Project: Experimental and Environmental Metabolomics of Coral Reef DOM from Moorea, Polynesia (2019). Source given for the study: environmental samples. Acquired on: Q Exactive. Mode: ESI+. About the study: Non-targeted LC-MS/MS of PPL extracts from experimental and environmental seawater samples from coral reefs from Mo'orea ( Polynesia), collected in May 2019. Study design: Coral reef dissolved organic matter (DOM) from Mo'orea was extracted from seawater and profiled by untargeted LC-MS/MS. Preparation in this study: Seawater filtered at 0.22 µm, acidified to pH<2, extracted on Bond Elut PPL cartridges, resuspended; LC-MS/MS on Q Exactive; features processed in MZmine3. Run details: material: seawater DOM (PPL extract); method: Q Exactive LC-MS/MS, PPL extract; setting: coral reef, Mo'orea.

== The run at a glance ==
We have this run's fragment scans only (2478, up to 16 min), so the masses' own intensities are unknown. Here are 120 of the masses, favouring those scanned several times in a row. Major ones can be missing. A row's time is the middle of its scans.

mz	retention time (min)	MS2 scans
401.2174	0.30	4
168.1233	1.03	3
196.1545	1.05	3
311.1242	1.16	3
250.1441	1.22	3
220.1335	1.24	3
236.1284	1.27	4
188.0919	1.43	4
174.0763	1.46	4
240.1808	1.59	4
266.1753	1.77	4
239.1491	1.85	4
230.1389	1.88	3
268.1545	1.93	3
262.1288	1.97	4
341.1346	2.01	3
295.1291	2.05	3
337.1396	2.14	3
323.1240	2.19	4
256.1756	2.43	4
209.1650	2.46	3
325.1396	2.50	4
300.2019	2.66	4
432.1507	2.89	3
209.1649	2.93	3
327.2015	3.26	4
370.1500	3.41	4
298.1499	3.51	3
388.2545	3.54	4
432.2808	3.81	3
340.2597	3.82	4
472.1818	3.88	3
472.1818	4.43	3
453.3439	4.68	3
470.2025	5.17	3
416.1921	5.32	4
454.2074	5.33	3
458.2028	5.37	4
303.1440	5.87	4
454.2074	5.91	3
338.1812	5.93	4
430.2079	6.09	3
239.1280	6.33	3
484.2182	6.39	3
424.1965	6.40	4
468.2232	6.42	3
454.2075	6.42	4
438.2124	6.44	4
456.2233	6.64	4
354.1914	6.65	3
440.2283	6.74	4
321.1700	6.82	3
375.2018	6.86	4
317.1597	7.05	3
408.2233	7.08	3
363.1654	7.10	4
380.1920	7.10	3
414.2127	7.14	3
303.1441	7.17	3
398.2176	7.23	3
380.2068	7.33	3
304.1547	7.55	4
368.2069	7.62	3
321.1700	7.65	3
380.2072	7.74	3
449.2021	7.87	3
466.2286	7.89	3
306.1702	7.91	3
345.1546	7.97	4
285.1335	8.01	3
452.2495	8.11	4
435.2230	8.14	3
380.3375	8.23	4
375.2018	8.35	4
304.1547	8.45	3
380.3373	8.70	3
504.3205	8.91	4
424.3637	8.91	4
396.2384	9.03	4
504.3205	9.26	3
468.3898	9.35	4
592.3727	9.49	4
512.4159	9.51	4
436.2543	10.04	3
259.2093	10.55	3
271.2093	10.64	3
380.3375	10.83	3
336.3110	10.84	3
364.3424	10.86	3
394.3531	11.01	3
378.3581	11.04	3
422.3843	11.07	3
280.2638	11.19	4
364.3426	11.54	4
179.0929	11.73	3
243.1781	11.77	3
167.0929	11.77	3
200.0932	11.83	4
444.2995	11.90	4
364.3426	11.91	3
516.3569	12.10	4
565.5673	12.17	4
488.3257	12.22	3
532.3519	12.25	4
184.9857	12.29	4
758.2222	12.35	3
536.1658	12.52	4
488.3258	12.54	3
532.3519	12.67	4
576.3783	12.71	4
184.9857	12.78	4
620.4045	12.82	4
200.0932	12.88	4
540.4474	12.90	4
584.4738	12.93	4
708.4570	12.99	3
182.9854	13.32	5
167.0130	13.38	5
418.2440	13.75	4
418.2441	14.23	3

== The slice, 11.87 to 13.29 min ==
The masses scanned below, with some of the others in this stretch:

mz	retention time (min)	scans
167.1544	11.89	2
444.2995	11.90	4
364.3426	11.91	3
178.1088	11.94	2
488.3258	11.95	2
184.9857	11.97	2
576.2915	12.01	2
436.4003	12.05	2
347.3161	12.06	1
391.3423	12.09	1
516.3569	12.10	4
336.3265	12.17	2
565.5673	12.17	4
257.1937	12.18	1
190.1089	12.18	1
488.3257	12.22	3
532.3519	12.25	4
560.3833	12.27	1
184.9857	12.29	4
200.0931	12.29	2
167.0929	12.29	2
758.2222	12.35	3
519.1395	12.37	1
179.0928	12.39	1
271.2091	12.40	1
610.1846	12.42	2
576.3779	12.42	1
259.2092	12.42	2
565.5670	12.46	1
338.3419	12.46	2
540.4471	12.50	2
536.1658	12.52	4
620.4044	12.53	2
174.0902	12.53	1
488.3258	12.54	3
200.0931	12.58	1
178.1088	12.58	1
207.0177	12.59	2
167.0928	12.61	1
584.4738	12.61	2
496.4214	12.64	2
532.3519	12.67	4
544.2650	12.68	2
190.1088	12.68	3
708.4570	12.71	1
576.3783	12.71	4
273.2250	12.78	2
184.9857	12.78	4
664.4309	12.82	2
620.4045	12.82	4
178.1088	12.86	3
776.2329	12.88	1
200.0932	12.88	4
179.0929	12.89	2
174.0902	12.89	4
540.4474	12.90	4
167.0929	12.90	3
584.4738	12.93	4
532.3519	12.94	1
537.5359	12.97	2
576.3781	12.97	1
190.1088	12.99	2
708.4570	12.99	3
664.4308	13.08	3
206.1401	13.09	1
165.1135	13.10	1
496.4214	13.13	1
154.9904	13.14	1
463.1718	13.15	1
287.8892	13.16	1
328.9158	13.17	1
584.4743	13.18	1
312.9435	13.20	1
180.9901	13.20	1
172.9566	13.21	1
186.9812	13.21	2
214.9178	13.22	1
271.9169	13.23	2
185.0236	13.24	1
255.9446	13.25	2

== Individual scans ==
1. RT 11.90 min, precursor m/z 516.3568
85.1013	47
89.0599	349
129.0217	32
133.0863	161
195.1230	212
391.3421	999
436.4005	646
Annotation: Losses from the precursor: SO3 to 436.4005. Small ions: 133.0863 C6H13O3+, 89.0599 C4H9O2+. No confident formula. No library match.

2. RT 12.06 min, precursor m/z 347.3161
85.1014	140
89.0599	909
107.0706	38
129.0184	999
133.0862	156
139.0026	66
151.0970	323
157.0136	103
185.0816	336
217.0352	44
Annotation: Assigned product ions: 151.0970 C6H15O4+, 85.1014 C6H13+. Composition C20H43O4+; not identified further. Estimated probability 1.00. Class: Organooxygen compounds.

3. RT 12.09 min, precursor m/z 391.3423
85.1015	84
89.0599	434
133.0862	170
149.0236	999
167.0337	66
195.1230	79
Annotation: Fragment formulas: 195.1230 C8H19O5+, 85.1015 C6H13+. Composition C22H47O5+; not identified further.

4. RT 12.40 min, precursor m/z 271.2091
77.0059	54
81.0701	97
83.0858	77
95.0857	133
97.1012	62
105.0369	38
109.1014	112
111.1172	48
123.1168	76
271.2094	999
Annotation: Peaks explained: 109.1014 C8H13+, 95.0857 C7H11+. Ion C16H31OS+, likely [M+H]+ of C16H30OS; structure open. Estimated probability 0.87.

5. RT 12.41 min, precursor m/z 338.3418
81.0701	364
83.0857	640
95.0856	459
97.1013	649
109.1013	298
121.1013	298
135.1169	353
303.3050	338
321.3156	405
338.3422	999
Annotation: Losses from the precursor: NH3 to 321.3156, H2O + NH3 to 303.3050. Assigned ions: 321.3156 C22H41O+, 97.1013 C7H13+, 95.0856 C7H11+, 83.0857 C6H11+. Ion C22H44NO+, likely [M+H]+ of C22H43NO; structure open. Estimated probability 0.98. Class: Fatty Acyls.

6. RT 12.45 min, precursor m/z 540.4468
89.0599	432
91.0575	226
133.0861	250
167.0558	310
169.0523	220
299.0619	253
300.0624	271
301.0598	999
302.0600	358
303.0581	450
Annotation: Composition C28H62NO8+; not identified further. This scan alone may not settle the call. Some main peaks are unassigned, so the spectrum may be mixed.

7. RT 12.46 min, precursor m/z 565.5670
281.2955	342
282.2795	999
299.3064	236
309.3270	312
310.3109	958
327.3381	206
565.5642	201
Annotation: Assigned ions: 327.3381 C20H43N2O+, 310.3109 C20H40NO+, 309.3270 C20H41N2+, 299.3064 C18H39N2O+, 282.2795 C18H36NO+, 281.2955 C18H37N2+. [M+H]+ of C36H72N2O2; probably N-[2-(hexadecanoylamino)ethyl]octadecanamide, CCCCCCCCCCCCCCCCCC(=O)NCCNC(=O)CCCCCCCCCCCCCCC or a near isomer. Estimated probability 0.73. Class: Fatty Acyls.

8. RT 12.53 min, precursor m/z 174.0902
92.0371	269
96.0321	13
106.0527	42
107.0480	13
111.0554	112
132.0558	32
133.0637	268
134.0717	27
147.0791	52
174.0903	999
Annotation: Losses from the precursor: HCN to 147.0791. Small ions: 134.0717 C7H8N3+, 132.0558 C7H6N3+. No confident formula. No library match.

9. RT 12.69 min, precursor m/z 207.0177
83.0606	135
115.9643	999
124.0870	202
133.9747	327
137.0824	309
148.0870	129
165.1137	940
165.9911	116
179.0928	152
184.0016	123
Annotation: Small ions: 83.0606 C4H7N2+. No confident formula. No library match.

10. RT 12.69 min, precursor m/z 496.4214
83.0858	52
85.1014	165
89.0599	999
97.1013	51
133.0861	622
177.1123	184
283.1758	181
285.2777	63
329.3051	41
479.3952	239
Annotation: Losses from the precursor: NH3 to 479.3952. Fragments: 479.3952 C26H55O7+, 283.1758 C12H27O7+, 97.1013 C7H13+, 85.1014 C6H13+, 83.0858 C6H11+. Tentatively 3,6,9,12,15,18-Hexaoxadotriacontan-1-ol, CCCCCCCCCCCCCCOCCOCCOCCOCCOCCOCCO or a related isomer (C26H54O7, [M+NH4]+). Estimated probability 0.52. Class: Organooxygen compounds.
Ranked candidates for C26H54O7 [M+NH4]+:
- 3,6,9,12,15,18-Hexaoxadotriacontan-1-ol, CCCCCCCCCCCCCCOCCOCCOCCOCCOCCOCCO 36%
- something else 64%

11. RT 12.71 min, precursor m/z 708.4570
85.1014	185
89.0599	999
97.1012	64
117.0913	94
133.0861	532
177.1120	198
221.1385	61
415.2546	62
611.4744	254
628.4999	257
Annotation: Losses from the precursor: SO3 to 628.4999. Fragments: 611.4744 C32H67O10+, 177.1120 C8H17O4+, 133.0861 C6H13O3+, 117.0913 C6H13O2+, 89.0599 C4H9O2+, 85.1014 C6H13+. Tentatively CCCCCCCCCCCCCCOCCOCCOCCOCCOCCOCCOCCOCCOCCOS(=O)(=O)O or a related isomer (C32H66O13S, [M+NH4]+). Estimated probability 0.51. Class: Organic sulfuric acids and derivatives.
Ranked candidates for C32H66O13S [M+NH4]+:
- CCCCCCCCCCCCCCOCCOCCOCCOCCOCCOCCOCCOCCOCCOS(=O)(=O)O 30%
- something else 70%

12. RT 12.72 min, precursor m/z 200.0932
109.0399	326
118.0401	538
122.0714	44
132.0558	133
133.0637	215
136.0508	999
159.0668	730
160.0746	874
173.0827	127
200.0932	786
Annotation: Losses from the precursor: HCN to 173.0827. Peaks explained: 173.0827 C9H9N4+, 159.0668 C8H7N4+, 132.0558 C7H6N3+, 118.0401 C6H4N3+. Composition C10H10N5+; not identified further. Estimated probability 0.93.

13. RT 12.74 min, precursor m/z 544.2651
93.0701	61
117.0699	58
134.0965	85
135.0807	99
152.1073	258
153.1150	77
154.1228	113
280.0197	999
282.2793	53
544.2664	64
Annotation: Small ions: 154.1228 C9H16NO+, 152.1073 C9H14NO+, 135.0807 C9H11O+, 134.0965 C9H12N+, 93.0701 C7H9+. Tentative formulas, best first: C28H38N3O8+ 0.09. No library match.

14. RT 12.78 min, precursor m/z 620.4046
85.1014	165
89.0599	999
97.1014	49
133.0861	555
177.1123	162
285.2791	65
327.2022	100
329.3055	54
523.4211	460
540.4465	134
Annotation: Losses from the precursor: SO3 to 540.4465. Assigned ions: 523.4211 C28H59O8+, 133.0861 C6H13O3+, 89.0599 C4H9O2+, 85.1014 C6H13+. Tentatively CCCCCCCCCCCCCCOCCOCCOCCOCCOCCOCCOCCOS(=O)(=O)O or a related isomer (C28H58O11S, [M+NH4]+). Estimated probability 0.52. Class: Organic sulfuric acids and derivatives.
Ranked candidates for C28H58O11S [M+NH4]+:
- CCCCCCCCCCCCCCOCCOCCOCCOCCOCCOCCOCCOS(=O)(=O)O 42%
- something else 58%

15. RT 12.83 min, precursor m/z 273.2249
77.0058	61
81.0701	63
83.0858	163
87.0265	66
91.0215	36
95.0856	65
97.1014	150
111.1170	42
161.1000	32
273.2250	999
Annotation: Fragment formulas: 97.1014 C7H13+, 95.0856 C7H11+, 87.0265 C4H7S+, 83.0858 C6H11+. Ion C16H33OS+, likely [M+H]+ of C16H32OS; structure open. Estimated probability 0.89.

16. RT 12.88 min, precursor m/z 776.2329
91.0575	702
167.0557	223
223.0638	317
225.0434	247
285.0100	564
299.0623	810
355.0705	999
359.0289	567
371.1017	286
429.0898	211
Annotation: Likely siloxane background ion. Estimated probability 0.95.

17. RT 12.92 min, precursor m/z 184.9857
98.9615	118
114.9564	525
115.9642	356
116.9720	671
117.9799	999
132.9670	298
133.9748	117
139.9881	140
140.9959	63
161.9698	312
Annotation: Likely inorganic or metal-containing ion. Estimated probability 0.80.

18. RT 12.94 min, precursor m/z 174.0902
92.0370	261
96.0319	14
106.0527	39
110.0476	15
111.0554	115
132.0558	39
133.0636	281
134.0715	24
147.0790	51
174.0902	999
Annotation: Losses from the precursor: HCN to 147.0790. Small ions: 134.0715 C7H8N3+, 132.0558 C7H6N3+. No confident formula. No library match.

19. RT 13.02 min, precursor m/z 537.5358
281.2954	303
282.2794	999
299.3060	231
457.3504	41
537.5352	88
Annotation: Assigned ions: 299.3060 C18H39N2O+, 282.2794 C18H36NO+, 281.2954 C18H37N2+. [M+H]+ of C34H68N2O2; probably N-[2-(hexadecanoylamino)ethyl]hexadecanamide, CCCCCCCCCCCCCCCC(=O)NCCNC(=O)CCCCCCCCCCCCCCC or a near isomer. Estimated probability 0.73. Class: Fatty Acyls.

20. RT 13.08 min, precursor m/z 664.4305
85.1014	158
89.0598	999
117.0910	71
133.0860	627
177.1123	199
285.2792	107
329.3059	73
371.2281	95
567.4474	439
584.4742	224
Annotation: Losses from the precursor: SO3 to 584.4742. Assigned ions: 567.4474 C30H63O9+, 177.1123 C8H17O4+, 133.0860 C6H13O3+, 89.0598 C4H9O2+. Tentatively CCCCCCCCCCCCCCOCCOCCOCCOCCOCCOCCOCCOCCOS(=O)(=O)O or a related isomer (C30H62O12S, [M+NH4]+). Estimated probability 0.52. Class: Organic sulfuric acids and derivatives.
Ranked candidates for C30H62O12S [M+NH4]+:
- CCCCCCCCCCCCCCOCCOCCOCCOCCOCCOCCOCCOCCOS(=O)(=O)O 40%
- something else 60%

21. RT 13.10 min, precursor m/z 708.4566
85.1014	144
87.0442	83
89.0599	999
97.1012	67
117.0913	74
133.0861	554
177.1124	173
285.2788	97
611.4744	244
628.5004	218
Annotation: Losses from the precursor: SO3 to 628.5004. Assigned ions: 611.4744 C32H67O10+, 285.2788 C18H37O2+, 177.1124 C8H17O4+, 133.0861 C6H13O3+, 89.0599 C4H9O2+, 85.1014 C6H13+. Tentatively CCCCCCCCCCCCCCOCCOCCOCCOCCOCCOCCOCCOCCOCCOS(=O)(=O)O or a related isomer (C32H66O13S, [M+NH4]+). Estimated probability 0.51. Class: Organic sulfuric acids and derivatives.
Ranked candidates for C32H66O13S [M+NH4]+:
- CCCCCCCCCCCCCCOCCOCCOCCOCCOCCOCCOCCOCCOCCOS(=O)(=O)O 31%
- something else 69%

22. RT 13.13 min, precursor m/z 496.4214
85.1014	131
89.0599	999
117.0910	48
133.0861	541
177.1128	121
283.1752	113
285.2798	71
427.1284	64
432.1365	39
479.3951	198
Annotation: Losses from the precursor: NH3 to 479.3951. Tentatively 3,6,9,12,15,18-Hexaoxadotriacontan-1-ol, CCCCCCCCCCCCCCOCCOCCOCCOCCOCCOCCO or a related isomer (C26H54O7, [M+NH4]+). Estimated probability 0.52. Class: Organooxygen compounds.
Ranked candidates for C26H54O7 [M+NH4]+:
- 3,6,9,12,15,18-Hexaoxadotriacontan-1-ol, CCCCCCCCCCCCCCOCCOCCOCCOCCOCCOCCO 35%
- something else 65%

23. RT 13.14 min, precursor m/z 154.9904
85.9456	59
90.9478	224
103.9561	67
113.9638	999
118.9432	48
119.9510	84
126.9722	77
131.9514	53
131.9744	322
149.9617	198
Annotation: Likely inorganic or metal-containing ion. Estimated probability 0.80.

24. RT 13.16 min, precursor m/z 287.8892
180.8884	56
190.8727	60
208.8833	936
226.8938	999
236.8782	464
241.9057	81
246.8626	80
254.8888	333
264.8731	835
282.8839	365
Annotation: Likely inorganic or metal-containing ion. Estimated probability 0.80.

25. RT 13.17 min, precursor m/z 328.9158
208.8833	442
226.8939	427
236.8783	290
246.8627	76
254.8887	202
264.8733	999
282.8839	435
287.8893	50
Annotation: Likely inorganic or metal-containing ion. Estimated probability 0.80.

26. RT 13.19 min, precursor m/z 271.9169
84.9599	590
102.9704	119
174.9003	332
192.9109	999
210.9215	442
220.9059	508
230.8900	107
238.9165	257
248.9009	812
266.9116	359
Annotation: Likely inorganic or metal-containing ion. Estimated probability 0.80.

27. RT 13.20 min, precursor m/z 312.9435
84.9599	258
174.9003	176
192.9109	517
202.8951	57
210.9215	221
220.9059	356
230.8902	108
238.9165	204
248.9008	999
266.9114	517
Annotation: Likely inorganic or metal-containing ion. Estimated probability 0.80.

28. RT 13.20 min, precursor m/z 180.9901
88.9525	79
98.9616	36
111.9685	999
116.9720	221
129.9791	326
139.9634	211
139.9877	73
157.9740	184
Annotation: Likely inorganic or metal-containing ion. Estimated probability 0.80.

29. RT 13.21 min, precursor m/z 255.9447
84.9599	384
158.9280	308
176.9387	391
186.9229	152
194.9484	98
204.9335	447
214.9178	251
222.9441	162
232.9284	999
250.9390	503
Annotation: Likely inorganic or metal-containing ion. Estimated probability 0.80.

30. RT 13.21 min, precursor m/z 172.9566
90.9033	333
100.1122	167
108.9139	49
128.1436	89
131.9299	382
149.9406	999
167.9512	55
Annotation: Likely inorganic or metal-containing ion. Estimated probability 0.80.

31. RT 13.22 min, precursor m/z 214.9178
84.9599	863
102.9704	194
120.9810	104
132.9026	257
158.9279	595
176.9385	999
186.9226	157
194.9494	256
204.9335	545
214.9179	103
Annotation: Likely inorganic or metal-containing ion. Estimated probability 0.80.

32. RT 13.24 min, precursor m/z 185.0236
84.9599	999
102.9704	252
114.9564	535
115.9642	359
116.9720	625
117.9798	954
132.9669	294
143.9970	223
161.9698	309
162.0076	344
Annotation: Likely inorganic or metal-containing ion. Estimated probability 0.80.

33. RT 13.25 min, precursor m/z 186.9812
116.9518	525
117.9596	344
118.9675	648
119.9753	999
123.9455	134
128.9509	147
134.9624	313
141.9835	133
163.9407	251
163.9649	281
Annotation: Likely inorganic or metal-containing ion. Estimated probability 0.80.

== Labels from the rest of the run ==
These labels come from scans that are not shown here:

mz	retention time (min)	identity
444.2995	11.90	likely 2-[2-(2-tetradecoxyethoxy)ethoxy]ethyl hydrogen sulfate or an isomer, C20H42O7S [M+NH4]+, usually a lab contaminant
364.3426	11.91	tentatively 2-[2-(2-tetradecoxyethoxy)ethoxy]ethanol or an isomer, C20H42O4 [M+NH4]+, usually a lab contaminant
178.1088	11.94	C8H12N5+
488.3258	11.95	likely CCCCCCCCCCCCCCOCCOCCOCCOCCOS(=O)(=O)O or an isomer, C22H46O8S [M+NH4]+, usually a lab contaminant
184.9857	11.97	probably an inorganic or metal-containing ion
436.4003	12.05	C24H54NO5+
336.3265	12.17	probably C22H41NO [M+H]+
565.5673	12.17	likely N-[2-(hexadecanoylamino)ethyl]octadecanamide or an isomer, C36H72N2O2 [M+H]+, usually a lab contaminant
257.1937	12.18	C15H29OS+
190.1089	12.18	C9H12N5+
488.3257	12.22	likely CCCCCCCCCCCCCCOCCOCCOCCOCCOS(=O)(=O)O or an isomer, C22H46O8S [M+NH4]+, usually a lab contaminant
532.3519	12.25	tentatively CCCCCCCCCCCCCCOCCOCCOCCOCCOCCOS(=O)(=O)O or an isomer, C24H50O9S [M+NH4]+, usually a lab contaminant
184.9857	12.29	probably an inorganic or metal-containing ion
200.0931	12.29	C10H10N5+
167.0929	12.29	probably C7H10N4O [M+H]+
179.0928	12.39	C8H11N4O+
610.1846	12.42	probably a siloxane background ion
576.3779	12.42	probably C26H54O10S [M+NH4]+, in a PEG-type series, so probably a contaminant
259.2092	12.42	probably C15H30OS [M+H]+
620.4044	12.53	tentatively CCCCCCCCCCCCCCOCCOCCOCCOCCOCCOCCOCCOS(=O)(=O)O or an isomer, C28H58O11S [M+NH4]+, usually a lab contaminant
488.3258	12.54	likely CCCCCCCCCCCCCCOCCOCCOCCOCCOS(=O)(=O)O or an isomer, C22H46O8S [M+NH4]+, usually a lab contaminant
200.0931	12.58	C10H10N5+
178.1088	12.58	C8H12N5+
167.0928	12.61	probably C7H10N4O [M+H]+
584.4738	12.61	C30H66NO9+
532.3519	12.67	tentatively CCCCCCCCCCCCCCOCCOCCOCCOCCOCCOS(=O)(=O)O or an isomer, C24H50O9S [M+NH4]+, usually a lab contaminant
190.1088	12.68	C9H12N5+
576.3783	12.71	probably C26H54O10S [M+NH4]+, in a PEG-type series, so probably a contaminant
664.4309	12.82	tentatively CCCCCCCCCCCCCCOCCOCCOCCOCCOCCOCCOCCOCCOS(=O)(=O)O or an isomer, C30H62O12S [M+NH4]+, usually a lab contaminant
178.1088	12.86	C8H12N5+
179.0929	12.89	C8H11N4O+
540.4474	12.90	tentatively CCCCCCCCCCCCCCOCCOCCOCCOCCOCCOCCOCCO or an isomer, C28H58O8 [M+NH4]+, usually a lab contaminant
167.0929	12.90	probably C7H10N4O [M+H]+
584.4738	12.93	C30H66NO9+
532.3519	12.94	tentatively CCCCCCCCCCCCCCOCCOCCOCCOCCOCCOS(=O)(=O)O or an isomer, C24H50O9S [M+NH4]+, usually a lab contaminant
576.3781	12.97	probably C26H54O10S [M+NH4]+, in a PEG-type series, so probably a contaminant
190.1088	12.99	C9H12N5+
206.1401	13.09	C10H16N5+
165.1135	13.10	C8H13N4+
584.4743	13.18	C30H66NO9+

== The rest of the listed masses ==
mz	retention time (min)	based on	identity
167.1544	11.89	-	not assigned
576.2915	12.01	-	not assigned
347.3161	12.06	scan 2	C20H43O4+
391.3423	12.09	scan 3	probably C22H47O5+
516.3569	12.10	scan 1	not assigned
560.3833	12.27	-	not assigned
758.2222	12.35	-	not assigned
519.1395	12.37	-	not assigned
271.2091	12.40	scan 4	probably C16H30OS [M+H]+
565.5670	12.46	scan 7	likely N-[2-(hexadecanoylamino)ethyl]octadecanamide or an isomer, C36H72N2O2 [M+H]+, usually a lab contaminant
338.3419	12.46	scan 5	probably C22H43NO [M+H]+
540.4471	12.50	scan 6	probably C28H62NO8+ (the spectrum may be mixed)
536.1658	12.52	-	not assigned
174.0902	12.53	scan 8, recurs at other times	not assigned (perhaps background, or a peak's tail)
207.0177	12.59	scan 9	not assigned
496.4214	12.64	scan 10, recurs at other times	tentatively 3,6,9,12,15,18-Hexaoxadotriacontan-1-ol or an isomer, C26H54O7 [M+NH4]+, usually a lab contaminant (perhaps background, or a peak's tail)
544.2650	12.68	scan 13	not assigned
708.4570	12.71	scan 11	tentatively CCCCCCCCCCCCCCOCCOCCOCCOCCOCCOCCOCCOCCOCCOS(=O)(=O)O or an isomer, C32H66O13S [M+NH4]+, usually a lab contaminant
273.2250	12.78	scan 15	probably C16H32OS [M+H]+
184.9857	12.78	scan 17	probably an inorganic or metal-containing ion
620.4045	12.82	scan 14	tentatively CCCCCCCCCCCCCCOCCOCCOCCOCCOCCOCCOCCOS(=O)(=O)O or an isomer, C28H58O11S [M+NH4]+, usually a lab contaminant
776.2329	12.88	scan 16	probably a siloxane background ion
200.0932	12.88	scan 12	C10H10N5+
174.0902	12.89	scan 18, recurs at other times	not assigned (perhaps background, or a peak's tail)
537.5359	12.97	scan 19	likely N-[2-(hexadecanoylamino)ethyl]hexadecanamide or an isomer, C34H68N2O2 [M+H]+, usually a lab contaminant
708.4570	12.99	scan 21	tentatively CCCCCCCCCCCCCCOCCOCCOCCOCCOCCOCCOCCOCCOCCOS(=O)(=O)O or an isomer, C32H66O13S [M+NH4]+, usually a lab contaminant
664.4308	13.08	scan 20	tentatively CCCCCCCCCCCCCCOCCOCCOCCOCCOCCOCCOCCOCCOS(=O)(=O)O or an isomer, C30H62O12S [M+NH4]+, usually a lab contaminant
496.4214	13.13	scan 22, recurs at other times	tentatively 3,6,9,12,15,18-Hexaoxadotriacontan-1-ol or an isomer, C26H54O7 [M+NH4]+, usually a lab contaminant (perhaps background, or a peak's tail)
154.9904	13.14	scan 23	probably an inorganic or metal-containing ion
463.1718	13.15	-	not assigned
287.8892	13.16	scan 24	probably an inorganic or metal-containing ion
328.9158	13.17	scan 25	probably an inorganic or metal-containing ion
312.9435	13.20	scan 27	probably an inorganic or metal-containing ion
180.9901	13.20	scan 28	probably an inorganic or metal-containing ion
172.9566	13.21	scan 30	probably an inorganic or metal-containing ion
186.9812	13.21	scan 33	probably an inorganic or metal-containing ion
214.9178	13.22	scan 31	probably an inorganic or metal-containing ion
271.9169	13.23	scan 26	probably an inorganic or metal-containing ion
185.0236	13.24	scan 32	probably an inorganic or metal-containing ion
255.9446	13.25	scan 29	probably an inorganic or metal-containing ion